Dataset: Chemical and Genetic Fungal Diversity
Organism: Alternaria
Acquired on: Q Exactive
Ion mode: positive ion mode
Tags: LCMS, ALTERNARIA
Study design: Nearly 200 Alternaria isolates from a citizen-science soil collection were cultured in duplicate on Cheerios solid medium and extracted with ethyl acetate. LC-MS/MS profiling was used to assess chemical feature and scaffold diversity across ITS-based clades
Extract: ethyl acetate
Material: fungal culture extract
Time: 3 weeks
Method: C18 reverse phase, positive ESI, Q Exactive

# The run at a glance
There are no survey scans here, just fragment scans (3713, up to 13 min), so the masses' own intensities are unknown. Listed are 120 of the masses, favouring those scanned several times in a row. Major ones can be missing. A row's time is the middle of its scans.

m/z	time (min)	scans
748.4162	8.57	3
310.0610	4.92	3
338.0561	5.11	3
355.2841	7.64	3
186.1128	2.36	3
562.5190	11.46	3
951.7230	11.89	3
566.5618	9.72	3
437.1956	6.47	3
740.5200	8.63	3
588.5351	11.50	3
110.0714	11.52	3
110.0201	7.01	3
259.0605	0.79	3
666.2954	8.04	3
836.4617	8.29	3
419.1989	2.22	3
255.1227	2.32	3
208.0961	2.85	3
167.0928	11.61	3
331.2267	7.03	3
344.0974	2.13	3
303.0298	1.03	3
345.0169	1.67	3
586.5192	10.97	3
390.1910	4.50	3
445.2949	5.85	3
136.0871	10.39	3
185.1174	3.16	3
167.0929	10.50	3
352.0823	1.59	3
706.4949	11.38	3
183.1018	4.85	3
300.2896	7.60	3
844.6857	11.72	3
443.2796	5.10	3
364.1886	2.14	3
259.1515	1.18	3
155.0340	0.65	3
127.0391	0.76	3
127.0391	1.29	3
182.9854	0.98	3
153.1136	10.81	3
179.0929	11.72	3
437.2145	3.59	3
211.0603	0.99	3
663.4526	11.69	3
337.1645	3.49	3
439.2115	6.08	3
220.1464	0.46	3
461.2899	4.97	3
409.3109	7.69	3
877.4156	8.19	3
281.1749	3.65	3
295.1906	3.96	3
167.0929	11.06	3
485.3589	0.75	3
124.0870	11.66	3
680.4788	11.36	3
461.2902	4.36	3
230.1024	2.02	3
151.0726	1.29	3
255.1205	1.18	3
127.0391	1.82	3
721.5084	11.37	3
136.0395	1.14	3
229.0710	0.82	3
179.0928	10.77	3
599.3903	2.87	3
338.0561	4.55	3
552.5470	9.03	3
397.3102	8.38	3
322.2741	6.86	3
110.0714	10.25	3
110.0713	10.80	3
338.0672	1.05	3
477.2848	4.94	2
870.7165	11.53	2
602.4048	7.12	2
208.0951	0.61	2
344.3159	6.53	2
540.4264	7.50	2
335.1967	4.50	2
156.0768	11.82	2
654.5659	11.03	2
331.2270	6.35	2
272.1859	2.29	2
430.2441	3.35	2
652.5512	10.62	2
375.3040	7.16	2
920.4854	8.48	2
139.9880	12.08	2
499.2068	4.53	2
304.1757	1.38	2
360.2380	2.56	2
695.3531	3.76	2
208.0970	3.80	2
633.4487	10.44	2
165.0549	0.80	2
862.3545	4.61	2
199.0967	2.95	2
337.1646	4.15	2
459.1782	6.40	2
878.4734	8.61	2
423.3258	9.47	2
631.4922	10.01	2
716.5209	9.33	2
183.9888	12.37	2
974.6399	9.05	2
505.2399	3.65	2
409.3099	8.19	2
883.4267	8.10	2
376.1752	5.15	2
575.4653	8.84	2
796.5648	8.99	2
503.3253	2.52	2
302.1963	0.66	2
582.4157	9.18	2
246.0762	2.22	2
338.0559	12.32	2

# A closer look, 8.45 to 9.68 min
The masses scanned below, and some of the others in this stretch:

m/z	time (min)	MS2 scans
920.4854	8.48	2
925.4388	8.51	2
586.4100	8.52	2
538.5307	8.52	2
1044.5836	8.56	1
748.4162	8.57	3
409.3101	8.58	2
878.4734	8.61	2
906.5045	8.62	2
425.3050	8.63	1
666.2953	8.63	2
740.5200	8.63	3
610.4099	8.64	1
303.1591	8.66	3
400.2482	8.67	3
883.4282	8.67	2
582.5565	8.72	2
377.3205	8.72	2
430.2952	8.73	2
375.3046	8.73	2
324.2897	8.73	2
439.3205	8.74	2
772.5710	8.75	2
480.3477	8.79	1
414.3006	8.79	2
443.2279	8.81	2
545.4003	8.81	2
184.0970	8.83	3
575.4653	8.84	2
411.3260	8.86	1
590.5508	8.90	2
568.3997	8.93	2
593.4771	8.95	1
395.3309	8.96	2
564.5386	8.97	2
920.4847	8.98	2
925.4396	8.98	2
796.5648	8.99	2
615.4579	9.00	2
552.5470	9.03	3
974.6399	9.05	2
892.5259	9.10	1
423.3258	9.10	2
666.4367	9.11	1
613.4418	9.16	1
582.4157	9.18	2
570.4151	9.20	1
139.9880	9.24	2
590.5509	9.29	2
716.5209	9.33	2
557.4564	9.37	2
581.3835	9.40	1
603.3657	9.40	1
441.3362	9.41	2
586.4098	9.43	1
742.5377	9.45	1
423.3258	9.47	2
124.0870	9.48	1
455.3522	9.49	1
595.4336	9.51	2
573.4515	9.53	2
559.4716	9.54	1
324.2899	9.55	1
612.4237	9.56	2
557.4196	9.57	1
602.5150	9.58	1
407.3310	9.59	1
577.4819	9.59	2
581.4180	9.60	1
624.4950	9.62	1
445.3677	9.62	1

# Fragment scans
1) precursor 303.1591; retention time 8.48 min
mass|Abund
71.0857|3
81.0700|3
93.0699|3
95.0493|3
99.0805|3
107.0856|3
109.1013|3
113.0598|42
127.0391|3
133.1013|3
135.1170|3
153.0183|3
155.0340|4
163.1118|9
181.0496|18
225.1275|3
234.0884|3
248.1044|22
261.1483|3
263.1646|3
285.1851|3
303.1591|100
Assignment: Ion formula C18H23O4+; adduct and structure open. (p = 0.98).
Assigned peaks: 303.1591: C18H23O4+ precursor; 261.1483: C16H21O3+; 248.1044: C14H16O4+•; 225.1275: C16H17O+; 181.0496: C9H9O4+; 163.1118: C11H15O+; 155.0340: C7H7O4+; 153.0183: C7H5O4+; 135.1170: C10H15+; 133.1013: C10H13+; 127.0391: C6H7O3+; 113.0598: C6H9O2+; 109.1013: C8H13+; 107.0856: C8H11+; 99.0805: C6H11O+; 95.0493: C6H7O+; 93.0699: C7H9+; 81.0700: C6H9+; 71.0857: C5H11+

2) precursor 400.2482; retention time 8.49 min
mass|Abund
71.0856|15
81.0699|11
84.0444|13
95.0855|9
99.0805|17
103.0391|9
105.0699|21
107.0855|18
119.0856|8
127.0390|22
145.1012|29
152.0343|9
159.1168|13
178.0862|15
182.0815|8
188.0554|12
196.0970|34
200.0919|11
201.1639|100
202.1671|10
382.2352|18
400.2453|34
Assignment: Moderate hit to Altersetin, CC=CC=CC1C=CC2CC(C)CCC2C1(C)C(O)=C1C(=O)C(C(C)O)N=C1O; C24H33NO4 as [M+H]+. The formula is firmer than the structure. The isomer CC=CC=CC1C=CC2CC(C)CCC2C1(C)C(=O)c1c(O)[nH]c(C(C)O)c1O fits about as well. (Organoheterocyclic compounds / Pyrrolines).
Assigned peaks: 400.2453: C24H34NO4+ precursor; 201.1639: C15H21+; 196.0970: C10H14NO3+; 182.0815: C9H12NO3+; 178.0862: C10H12NO2+; 159.1168: C12H15+; 152.0343: C7H6NO3+; 145.1012: C11H13+; 119.0856: C9H11+; 107.0855: C8H11+; 105.0699: C8H9+; 95.0855: C7H11+; 84.0444: C4H6NO+; 81.0699: C6H9+

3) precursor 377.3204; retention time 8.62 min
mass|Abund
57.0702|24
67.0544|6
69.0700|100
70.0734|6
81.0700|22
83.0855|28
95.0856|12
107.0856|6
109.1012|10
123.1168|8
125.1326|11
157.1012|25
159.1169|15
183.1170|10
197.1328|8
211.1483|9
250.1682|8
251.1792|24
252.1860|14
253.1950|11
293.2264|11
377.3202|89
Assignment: Ion formula C28H41+; adduct and structure open. (p = 1.00). Likely class: Steroids and steroid derivatives.
Assigned peaks: 377.3202: C28H41+ precursor; 293.2264: C22H29+; 253.1950: C19H25+; 251.1792: C19H23+; 211.1483: C16H19+; 197.1328: C15H17+; 183.1170: C14H15+; 159.1169: C12H15+; 157.1012: C12H13+; 125.1326: C9H17+; 123.1168: C9H15+; 109.1012: C8H13+; 107.0856: C8H11+; 95.0856: C7H11+; 83.0855: C6H11+; 81.0700: C6H9+; 69.0700: C5H9+; 67.0544: C5H7+; 57.0702: C4H9+

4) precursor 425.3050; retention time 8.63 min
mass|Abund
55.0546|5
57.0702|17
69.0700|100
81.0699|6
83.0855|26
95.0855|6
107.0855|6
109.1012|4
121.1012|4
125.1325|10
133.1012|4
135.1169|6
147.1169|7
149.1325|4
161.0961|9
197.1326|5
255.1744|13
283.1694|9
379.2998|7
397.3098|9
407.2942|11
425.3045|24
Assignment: Ion formula C28H41O3+; adduct and structure open. (p = 0.99).
Assigned peaks: 425.3045: C28H41O3+ precursor; 407.2942: C28H39O2+; 397.3098: C27H41O2+; 379.2998: C27H39O+; 283.1694: C19H23O2+; 255.1744: C18H23O+; 197.1326: C15H17+; 161.0961: C11H13O+; 149.1325: C11H17+; 147.1169: C11H15+; 135.1169: C10H15+; 133.1012: C10H13+; 125.1325: C9H17+; 109.1012: C8H13+; 107.0855: C8H11+; 95.0855: C7H11+; 83.0855: C6H11+; 81.0699: C6H9+; 69.0700: C5H9+; 57.0702: C4H9+; 55.0546: C4H7+

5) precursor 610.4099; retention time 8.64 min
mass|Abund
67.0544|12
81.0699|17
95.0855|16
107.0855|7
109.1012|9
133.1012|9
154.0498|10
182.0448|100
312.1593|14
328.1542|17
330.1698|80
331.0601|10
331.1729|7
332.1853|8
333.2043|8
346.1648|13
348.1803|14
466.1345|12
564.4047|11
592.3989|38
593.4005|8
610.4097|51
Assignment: Best ion formula, uncertain: C37H56NO6+. (p = 0.80).
Assigned peaks: 610.4097: C37H56NO6+ precursor; 592.3989: C37H54NO5+; 564.4047: C36H54NO4+; 348.1803: C19H26NO5+; 346.1648: C19H24NO5+; 332.1853: C19H26NO4+; 330.1698: C19H24NO4+; 328.1542: C19H22NO4+; 312.1593: C19H22NO3+; 182.0448: C8H8NO4+; 154.0498: C7H8NO3+; 133.1012: C10H13+; 109.1012: C8H13+; 107.0855: C8H11+; 95.0855: C7H11+; 81.0699: C6H9+; 67.0544: C5H7+

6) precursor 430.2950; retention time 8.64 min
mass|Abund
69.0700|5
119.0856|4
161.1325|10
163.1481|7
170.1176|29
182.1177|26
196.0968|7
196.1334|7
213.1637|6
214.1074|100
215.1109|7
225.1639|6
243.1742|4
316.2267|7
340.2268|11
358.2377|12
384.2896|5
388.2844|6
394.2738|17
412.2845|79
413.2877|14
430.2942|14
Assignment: C26H39NO4, [M+H]+, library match (level 2). SMILES CCC(C)c1c(O)c(C(=O)C2C3C(C)CC(C)CC3C=CC2C2(C)OC2C)c(O)n1C.
Assigned peaks: 430.2942: C26H40NO4+ precursor; 412.2845: C26H38NO3+; 394.2738: C26H36NO2+; 388.2844: C24H38NO3+; 384.2896: C25H38NO2+; 358.2377: C22H32NO3+ from *C1C=CC2CC(C)CC(C)C2C1C(=O)c1c(O)c(C(C)CC)n(C)c1O; 340.2268: C22H30NO2+; 316.2267: C20H30NO2+; 243.1742: C17H23O+; 225.1639: C17H21+; 214.1074: C10H16NO4+; 213.1637: C16H21+; 196.1334: C11H18NO2+; 196.0968: C10H14NO3+ from *C(=O)c1c(O)c(C(C)CC)n(C)c1O; 182.1177: C10H16NO2+; 170.1176: C9H16NO2+ from *c1c(O)c(C(C)CC)n(C)c1O; 163.1481: C12H19+; 161.1325: C12H17+; 119.0856: C9H11+; 69.0700: C5H9+

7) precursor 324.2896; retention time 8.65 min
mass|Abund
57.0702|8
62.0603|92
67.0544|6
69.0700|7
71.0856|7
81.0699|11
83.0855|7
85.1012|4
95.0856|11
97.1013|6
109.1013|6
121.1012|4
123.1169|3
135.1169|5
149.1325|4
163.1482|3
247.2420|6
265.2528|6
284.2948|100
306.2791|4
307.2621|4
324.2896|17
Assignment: Level 3: NAE 18:2 | C20H37NO2 | [M+H]+. Double-bond position and branching are not determined.
Assigned peaks: 324.2896: C20H38NO2+ precursor; 265.2528: C18H33O+; 247.2420: C18H31+; 135.1169: C10H15+; 109.1013: C8H13+; 97.1013: C7H13+; 95.0856: C7H11+; 85.1012: C6H13+; 83.0855: C6H11+; 81.0699: C6H9+; 71.0856: C5H11+; 69.0700: C5H9+; 67.0544: C5H7+; 62.0603: C2H8NO+; 57.0702: C4H9+

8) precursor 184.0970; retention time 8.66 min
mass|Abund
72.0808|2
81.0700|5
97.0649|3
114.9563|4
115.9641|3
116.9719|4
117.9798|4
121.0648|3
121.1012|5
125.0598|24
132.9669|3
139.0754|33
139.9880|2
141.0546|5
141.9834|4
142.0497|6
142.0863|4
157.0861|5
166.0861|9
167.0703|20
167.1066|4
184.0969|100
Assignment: Ion formula C9H14NO3+; adduct and structure open. (p = 0.99).
Assigned peaks: 184.0969: C9H14NO3+ precursor; 167.0703: C9H11O3+; 166.0861: C9H12NO2+; 157.0861: C8H13O3+; 142.0863: C7H12NO2+; 142.0497: C6H8NO3+; 141.0546: C7H9O3+; 139.0754: C8H11O2+; 125.0598: C7H9O2+; 121.0648: C8H9O+; 97.0649: C6H9O+; 81.0700: C6H9+; 72.0808: C4H10N+

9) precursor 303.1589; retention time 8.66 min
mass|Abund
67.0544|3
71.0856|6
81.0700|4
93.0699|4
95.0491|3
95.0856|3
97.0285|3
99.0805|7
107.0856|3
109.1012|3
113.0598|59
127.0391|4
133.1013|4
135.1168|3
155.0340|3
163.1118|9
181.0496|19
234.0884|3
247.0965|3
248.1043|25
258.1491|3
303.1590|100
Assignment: Ion formula C18H23O4+; adduct and structure open. (p = 0.98).
Assigned peaks: 303.1590: C18H23O4+ precursor; 248.1043: C14H16O4+•; 247.0965: C14H15O4+; 181.0496: C9H9O4+; 163.1118: C11H15O+; 155.0340: C7H7O4+; 135.1168: C10H15+; 133.1013: C10H13+; 127.0391: C6H7O3+; 113.0598: C6H9O2+; 109.1012: C8H13+; 107.0856: C8H11+; 99.0805: C6H11O+; 97.0285: C5H5O2+; 95.0856: C7H11+; 95.0491: C6H7O+; 93.0699: C7H9+; 81.0700: C6H9+; 71.0856: C5H11+; 67.0544: C5H7+

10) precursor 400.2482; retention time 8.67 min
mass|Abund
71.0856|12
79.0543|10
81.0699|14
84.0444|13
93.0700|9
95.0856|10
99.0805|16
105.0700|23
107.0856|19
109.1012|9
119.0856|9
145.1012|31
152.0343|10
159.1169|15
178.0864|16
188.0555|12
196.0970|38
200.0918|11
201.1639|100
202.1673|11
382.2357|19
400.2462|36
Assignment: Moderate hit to Altersetin, CC=CC=CC1C=CC2CC(C)CCC2C1(C)C(O)=C1C(=O)C(C(C)O)N=C1O; C24H33NO4 as [M+H]+. The formula is firmer than the structure. The isomer CC=CC=CC1C=CC2CC(C)CCC2C1(C)C(=O)c1c(O)[nH]c(C(C)O)c1O fits about as well. Compound class: Organoheterocyclic compounds > Pyrrolines.
Assigned peaks: 400.2462: C24H34NO4+ precursor; 201.1639: C15H21+; 196.0970: C10H14NO3+; 178.0864: C10H12NO2+; 159.1169: C12H15+; 152.0343: C7H6NO3+; 145.1012: C11H13+; 119.0856: C9H11+; 109.1012: C8H13+; 107.0856: C8H11+; 105.0700: C8H9+; 95.0856: C7H11+; 93.0700: C7H9+; 84.0444: C4H6NO+; 81.0699: C6H9+; 79.0543: C6H7+

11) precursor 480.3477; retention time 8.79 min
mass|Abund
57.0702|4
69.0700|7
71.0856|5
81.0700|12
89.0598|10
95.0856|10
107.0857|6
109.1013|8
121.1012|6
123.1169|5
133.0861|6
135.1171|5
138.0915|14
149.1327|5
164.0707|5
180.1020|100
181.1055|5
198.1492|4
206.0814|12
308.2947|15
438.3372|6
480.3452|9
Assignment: Formula only (level 4): C31H45NO3, [M+H]+.
Assigned peaks: 480.3452: C31H46NO3+ precursor; 438.3372: C29H44NO2+; 308.2947: C20H38NO+; 206.0814: C11H12NO3+; 198.1492: C11H20NO2+; 180.1020: C10H14NO2+; 164.0707: C9H10NO2+; 149.1327: C11H17+; 138.0915: C8H12NO+; 135.1171: C10H15+; 123.1169: C9H15+; 109.1013: C8H13+; 107.0857: C8H11+; 95.0856: C7H11+; 81.0700: C6H9+; 71.0856: C5H11+; 69.0700: C5H9+

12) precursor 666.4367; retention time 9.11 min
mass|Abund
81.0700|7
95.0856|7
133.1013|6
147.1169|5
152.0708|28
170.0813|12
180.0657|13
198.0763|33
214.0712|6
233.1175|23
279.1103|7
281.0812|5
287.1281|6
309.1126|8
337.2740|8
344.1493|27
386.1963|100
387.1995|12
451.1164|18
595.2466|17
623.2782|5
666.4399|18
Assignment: Fragments with one fitting formula: 170.0813 C8H12NO3+, 152.0708 C8H10NO2+, 147.1169 C11H15+, 133.1013 C10H13+, 95.0856 C7H11+, 81.0700 C6H9+. Ranked ion formulas (unconfirmed): C40H60NO7+ 0.49.

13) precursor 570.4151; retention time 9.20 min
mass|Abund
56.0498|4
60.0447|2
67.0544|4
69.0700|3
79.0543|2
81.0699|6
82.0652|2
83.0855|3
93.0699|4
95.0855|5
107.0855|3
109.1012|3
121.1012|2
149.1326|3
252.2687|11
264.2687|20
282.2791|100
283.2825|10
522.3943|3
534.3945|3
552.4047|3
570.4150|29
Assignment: Ion formula C35H56NO5+; adduct and structure open. (p = 0.94).
Assigned peaks: 570.4150: C35H56NO5+ precursor; 282.2791: C18H36NO+; 264.2687: C18H34N+; 252.2687: C17H34N+; 95.0855: C7H11+; 81.0699: C6H9+; 67.0544: C5H7+; 56.0498: C3H6N+

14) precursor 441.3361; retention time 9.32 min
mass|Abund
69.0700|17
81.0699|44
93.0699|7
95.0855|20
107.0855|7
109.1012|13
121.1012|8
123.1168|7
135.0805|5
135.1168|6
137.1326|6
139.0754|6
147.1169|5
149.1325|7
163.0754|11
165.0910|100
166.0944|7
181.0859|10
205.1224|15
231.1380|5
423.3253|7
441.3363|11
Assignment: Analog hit: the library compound | CC(C)=CCCC(C)=CCCC(C)=CCC=C(C)CCc1cc(O)cc(O)c1O | [M+H]+ | delta +42.0470 | +C3H6. 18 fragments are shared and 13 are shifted. That gives C29H44O3 ([M+H]+). The link is tentative.
Assigned peaks: 441.3363: C29H45O3+ precursor; 423.3253: C29H43O2+; 231.1380: C15H19O2+; 205.1224: C13H17O2+; 165.0910: C10H13O2+; 163.0754: C10H11O2+; 149.1325: C11H17+; 147.1169: C11H15+; 137.1326: C10H17+; 135.1168: C10H15+; 123.1168: C9H15+; 109.1012: C8H13+; 107.0855: C8H11+; 95.0855: C7H11+; 93.0699: C7H9+; 81.0699: C6H9+

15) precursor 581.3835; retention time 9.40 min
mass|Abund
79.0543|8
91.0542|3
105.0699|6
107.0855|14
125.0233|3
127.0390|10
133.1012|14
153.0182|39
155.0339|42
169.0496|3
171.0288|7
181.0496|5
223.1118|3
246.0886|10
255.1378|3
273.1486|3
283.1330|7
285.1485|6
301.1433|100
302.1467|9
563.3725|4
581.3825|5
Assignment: Best ion formula, uncertain: C36H53O6+. (p = 0.81).
Assigned peaks: 581.3825: C36H53O6+ precursor; 563.3725: C36H51O5+; 301.1433: C18H21O4+; 285.1485: C18H21O3+; 283.1330: C18H19O3+; 246.0886: C14H14O4+•; 181.0496: C9H9O4+; 171.0288: C7H7O5+; 155.0339: C7H7O4+; 153.0182: C7H5O4+; 133.1012: C10H13+; 127.0390: C6H7O3+; 107.0855: C8H11+; 105.0699: C8H9+; 79.0543: C6H7+

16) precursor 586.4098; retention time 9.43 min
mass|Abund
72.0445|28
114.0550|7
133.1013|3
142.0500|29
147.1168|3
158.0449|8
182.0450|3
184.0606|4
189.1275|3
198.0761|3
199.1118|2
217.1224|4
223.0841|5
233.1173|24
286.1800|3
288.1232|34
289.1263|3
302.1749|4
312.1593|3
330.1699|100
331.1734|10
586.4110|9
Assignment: C35H56NO6+; most likely C35H55NO6 as [M+H]+. No structure assigned. (p = 0.79).
Assigned peaks: 586.4110: C35H56NO6+ precursor; 330.1699: C19H24NO4+; 288.1232: C16H18NO4+; 233.1173: C14H17O3+; 184.0606: C8H10NO4+; 158.0449: C6H8NO4+; 142.0500: C6H8NO3+; 114.0550: C5H8NO2+; 72.0445: C3H6NO+

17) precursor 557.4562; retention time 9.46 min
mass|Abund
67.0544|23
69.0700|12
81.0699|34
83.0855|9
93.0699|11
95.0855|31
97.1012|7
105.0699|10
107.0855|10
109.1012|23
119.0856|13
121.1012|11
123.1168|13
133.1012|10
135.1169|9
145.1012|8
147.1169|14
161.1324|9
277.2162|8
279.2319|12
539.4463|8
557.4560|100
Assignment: Ion formula C36H61O4+; adduct and structure open. (p = 1.00). Likely class: Fatty Acyls.
Assigned peaks: 557.4560: C36H61O4+ precursor; 539.4463: C36H59O3+; 279.2319: C18H31O2+; 277.2162: C18H29O2+; 161.1324: C12H17+; 147.1169: C11H15+; 145.1012: C11H13+; 135.1169: C10H15+; 133.1012: C10H13+; 123.1168: C9H15+; 119.0856: C9H11+; 109.1012: C8H13+; 107.0855: C8H11+; 105.0699: C8H9+; 97.1012: C7H13+; 95.0855: C7H11+; 93.0699: C7H9+; 83.0855: C6H11+; 81.0699: C6H9+; 69.0700: C5H9+; 67.0544: C5H7+

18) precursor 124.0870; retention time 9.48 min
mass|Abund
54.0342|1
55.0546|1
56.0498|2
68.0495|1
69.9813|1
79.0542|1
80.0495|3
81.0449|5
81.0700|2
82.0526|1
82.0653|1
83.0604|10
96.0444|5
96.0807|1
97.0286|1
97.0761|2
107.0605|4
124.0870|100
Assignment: Ion formula C6H10N3+; adduct and structure open. (p = 1.00). Likely class: Diazines.
Assigned peaks: 124.0870: C6H10N3+ precursor; 107.0605: C6H7N2+; 97.0761: C5H9N2+; 83.0604: C4H7N2+; 82.0653: C5H8N+; 81.0449: C4H5N2+; 80.0495: C5H6N+; 68.0495: C4H6N+; 56.0498: C3H6N+; 55.0546: C4H7+; 54.0342: C3H4N+

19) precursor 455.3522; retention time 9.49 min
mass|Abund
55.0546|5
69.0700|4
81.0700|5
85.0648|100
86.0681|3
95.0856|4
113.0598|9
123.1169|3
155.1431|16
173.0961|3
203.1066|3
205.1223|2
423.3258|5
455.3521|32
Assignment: Ion formula C30H47O3+; adduct and structure open. (p = 0.99).
Assigned peaks: 455.3521: C30H47O3+ precursor; 423.3258: C29H43O2+; 155.1431: C10H19O+; 113.0598: C6H9O2+; 85.0648: C5H9O+; 81.0700: C6H9+; 69.0700: C5H9+; 55.0546: C4H7+

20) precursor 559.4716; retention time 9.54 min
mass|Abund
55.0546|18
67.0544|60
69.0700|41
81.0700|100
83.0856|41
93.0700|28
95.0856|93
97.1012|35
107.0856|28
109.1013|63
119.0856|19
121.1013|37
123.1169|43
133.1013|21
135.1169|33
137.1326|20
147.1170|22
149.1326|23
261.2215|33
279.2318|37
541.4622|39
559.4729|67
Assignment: Best ion formula, uncertain: C36H63O4+. (p = 0.82).
Assigned peaks: 559.4729: C36H63O4+ precursor; 541.4622: C36H61O3+; 279.2318: C18H31O2+; 261.2215: C18H29O+; 149.1326: C11H17+; 147.1170: C11H15+; 137.1326: C10H17+; 135.1169: C10H15+; 133.1013: C10H13+; 123.1169: C9H15+; 119.0856: C9H11+; 109.1013: C8H13+; 107.0856: C8H11+; 97.1012: C7H13+; 95.0856: C7H11+; 93.0700: C7H9+; 83.0856: C6H11+; 81.0700: C6H9+; 69.0700: C5H9+; 67.0544: C5H7+; 55.0546: C4H7+

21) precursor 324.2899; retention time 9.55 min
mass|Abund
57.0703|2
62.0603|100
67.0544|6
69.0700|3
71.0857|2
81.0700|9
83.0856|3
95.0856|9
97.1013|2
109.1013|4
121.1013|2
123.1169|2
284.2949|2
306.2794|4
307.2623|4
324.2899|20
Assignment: Ion formula C20H38NO2+; adduct and structure open. (p = 1.00). Likely class: Organonitrogen compounds.
Assigned peaks: 324.2899: C20H38NO2+ precursor; 109.1013: C8H13+; 95.0856: C7H11+; 81.0700: C6H9+; 67.0544: C5H7+; 62.0603: C2H8NO+

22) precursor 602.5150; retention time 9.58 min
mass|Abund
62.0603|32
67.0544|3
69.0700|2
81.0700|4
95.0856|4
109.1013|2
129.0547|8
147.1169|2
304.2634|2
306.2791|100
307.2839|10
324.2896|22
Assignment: Best ion formula, uncertain: C38H68NO4+. (p = 0.85).
Assigned peaks: 324.2896: C20H38NO2+; 306.2791: C20H36NO+; 129.0547: C6H9O3+; 95.0856: C7H11+; 81.0700: C6H9+; 62.0603: C2H8NO+

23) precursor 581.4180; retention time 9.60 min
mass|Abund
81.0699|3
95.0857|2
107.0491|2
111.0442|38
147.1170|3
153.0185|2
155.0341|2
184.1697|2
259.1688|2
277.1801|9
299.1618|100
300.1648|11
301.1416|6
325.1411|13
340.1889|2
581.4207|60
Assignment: Best ion formula, uncertain: C35H58NaO5+. This ion alone may not settle the call. (p = 0.86).
Assigned peaks: 581.4207: C35H58NaO5+ precursor; 325.1411: C18H22NaO4+; 301.1416: C16H22NaO4+; 299.1618: C17H24NaO3+; 277.1801: C17H25O3+; 111.0442: C6H7O2+

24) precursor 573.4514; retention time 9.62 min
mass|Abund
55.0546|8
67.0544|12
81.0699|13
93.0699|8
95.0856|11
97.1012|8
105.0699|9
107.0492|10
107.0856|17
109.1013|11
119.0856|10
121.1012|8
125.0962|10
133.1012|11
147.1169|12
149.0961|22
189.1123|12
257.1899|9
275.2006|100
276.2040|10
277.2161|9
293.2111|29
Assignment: Best ion formula, uncertain: C36H61O5+. This ion alone may not settle the call. (p = 0.78).
Assigned peaks: 293.2111: C18H29O3+; 277.2161: C18H29O2+; 275.2006: C18H27O2+; 257.1899: C18H25O+; 189.1123: C9H17O4+; 149.0961: C10H13O+; 147.1169: C11H15+; 133.1012: C10H13+; 125.0962: C8H13O+; 119.0856: C9H11+; 109.1013: C8H13+; 107.0856: C8H11+; 107.0492: C7H7O+; 105.0699: C8H9+; 97.1012: C7H13+; 95.0856: C7H11+; 93.0699: C7H9+; 81.0699: C6H9+; 67.0544: C5H7+; 55.0546: C4H7+

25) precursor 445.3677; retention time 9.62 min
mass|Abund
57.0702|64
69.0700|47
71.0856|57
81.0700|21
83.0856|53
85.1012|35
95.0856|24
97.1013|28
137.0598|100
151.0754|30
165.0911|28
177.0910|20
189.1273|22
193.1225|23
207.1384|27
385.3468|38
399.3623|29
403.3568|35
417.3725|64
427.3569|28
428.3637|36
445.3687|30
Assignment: Ion formula C29H49O3+; adduct and structure open. (p = 0.92). Likely class: Prenol lipids.
Assigned peaks: 445.3687: C29H49O3+ precursor; 428.3637: C29H48O2+•; 427.3569: C29H47O2+; 417.3725: C28H49O2+; 403.3568: C27H47O2+; 399.3623: C28H47O+; 385.3468: C27H45O+; 207.1384: C13H19O2+; 193.1225: C12H17O2+; 189.1273: C13H17O+; 177.0910: C11H13O2+; 165.0911: C10H13O2+; 151.0754: C9H11O2+; 137.0598: C8H9O2+; 97.1013: C7H13+; 95.0856: C7H11+; 85.1012: C6H13+; 83.0856: C6H11+; 81.0700: C6H9+; 71.0856: C5H11+; 69.0700: C5H9+; 57.0702: C4H9+

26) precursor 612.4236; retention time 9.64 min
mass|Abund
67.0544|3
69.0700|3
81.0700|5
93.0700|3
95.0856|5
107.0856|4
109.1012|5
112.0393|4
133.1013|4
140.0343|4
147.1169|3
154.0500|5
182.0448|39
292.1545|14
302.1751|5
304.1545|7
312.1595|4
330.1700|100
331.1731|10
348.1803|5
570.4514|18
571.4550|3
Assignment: Fragments with one fitting formula: 95.0856 C7H11+, 81.0700 C6H9+.

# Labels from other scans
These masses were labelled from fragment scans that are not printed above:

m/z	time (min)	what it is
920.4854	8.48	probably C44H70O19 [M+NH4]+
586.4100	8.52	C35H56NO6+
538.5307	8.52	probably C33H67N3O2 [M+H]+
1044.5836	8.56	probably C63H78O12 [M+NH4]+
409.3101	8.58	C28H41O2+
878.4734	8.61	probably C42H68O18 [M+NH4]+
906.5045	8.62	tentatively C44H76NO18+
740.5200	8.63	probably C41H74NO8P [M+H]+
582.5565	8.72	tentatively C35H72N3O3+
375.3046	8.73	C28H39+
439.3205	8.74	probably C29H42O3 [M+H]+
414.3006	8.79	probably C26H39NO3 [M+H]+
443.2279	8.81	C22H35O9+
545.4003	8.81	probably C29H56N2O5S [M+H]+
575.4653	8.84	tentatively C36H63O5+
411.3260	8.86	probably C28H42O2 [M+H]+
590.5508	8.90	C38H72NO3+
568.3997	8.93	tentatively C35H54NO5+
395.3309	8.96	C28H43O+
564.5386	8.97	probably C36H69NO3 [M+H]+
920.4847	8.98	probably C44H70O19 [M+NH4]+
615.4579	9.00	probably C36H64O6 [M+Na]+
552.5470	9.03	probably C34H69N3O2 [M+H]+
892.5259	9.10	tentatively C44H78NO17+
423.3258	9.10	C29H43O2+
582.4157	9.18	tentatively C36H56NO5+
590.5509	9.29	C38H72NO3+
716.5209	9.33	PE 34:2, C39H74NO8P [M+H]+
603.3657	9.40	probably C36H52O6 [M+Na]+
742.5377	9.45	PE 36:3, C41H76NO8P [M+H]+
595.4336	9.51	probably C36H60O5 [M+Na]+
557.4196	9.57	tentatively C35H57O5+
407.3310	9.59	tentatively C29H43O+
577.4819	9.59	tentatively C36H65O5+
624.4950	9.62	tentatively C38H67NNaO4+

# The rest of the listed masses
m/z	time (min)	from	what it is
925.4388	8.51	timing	probably [M+Na]+ of the molecule that gives 920.4854 (C44H70O19)
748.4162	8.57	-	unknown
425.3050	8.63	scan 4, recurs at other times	C28H41O3+ (perhaps background, or a peak's tail)
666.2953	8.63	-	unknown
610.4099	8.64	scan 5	tentatively C37H56NO6+
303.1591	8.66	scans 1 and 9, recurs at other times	C18H23O4+ (perhaps background, or a peak's tail)
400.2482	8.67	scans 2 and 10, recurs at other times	tentatively Altersetin or an isomer, C24H33NO4 [M+H]+ (perhaps background, or a peak's tail)
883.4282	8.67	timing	probably [M+Na]+ of the molecule that gives 878.4734 (C42H68O18)
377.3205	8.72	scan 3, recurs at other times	C28H41+ (perhaps background, or a peak's tail)
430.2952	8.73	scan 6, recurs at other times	putatively CCC(C)c1c(O)c(C(=O)C2C3C(C)CC(C)CC3C=CC2C2(C)OC2C)c(O)n1C, C26H39NO4 [M+H]+ (perhaps background, or a peak's tail)
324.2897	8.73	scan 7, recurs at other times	NAE 18:2, C20H37NO2 [M+H]+ (perhaps background, or a peak's tail)
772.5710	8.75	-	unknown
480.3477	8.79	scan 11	probably C31H45NO3 [M+H]+
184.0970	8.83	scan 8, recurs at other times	C9H14NO3+ (perhaps background, or a peak's tail)
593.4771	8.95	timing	probably [M+H]+ of the molecule that gives 615.4579 (C36H64O6)
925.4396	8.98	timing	probably [M+Na]+ of the molecule that gives 920.4847 (C44H70O19)
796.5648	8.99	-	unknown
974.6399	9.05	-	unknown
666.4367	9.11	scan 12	unknown
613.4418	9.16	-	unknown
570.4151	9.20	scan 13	C35H56NO5+
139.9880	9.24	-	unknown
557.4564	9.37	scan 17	C36H61O4+
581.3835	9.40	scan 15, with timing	probably [M+H]+ of the molecule that gives 603.3657 (C36H52O6)
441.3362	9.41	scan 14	probably C29H44O3 [M+H]+
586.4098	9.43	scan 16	probably C35H55NO6 [M+H]+
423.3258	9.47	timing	probably [M+H-H2O]+ of the molecule that gives 441.3362 (C29H44O3)
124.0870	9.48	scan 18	C6H10N3+
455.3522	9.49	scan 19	C30H47O3+
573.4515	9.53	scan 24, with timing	probably [M+H]+ of the molecule that gives 595.4336 (C36H60O5)
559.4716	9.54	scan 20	tentatively C36H63O4+
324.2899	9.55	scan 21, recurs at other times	C20H38NO2+ (perhaps background, or a peak's tail)
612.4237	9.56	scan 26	unknown
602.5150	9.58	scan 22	tentatively C38H68NO4+
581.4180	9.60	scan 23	tentatively C35H58NaO5+
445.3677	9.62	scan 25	C29H49O3+

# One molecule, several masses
- At 8.48 min, 2 masses probably come from one molecule, C44H70O19: 920.4854 [M+NH4]+ and 925.4388 [M+Na]+.
- At 8.61 min, 2 masses probably come from one molecule, C42H68O18: 878.4734 [M+NH4]+ and 883.4282 [M+Na]+.
- At 8.98 min, 2 masses probably come from one molecule, C44H70O19: 920.4847 [M+NH4]+ and 925.4396 [M+Na]+.
- At 9.00 min, 2 masses probably come from one molecule, C36H64O6: 615.4579 [M+Na]+ and 593.4771 [M+H]+.
- At 9.40 min, 2 masses probably come from one molecule, C36H52O6: 603.3657 [M+Na]+ and 581.3835 [M+H]+.
- At 9.41 min, 2 masses probably come from one molecule, C29H44O3: 441.3362 [M+H]+ and 423.3258 [M+H-H2O]+.
- At 9.51 min, 2 masses probably come from one molecule, C36H60O5: 595.4336 [M+Na]+ and 573.4515 [M+H]+.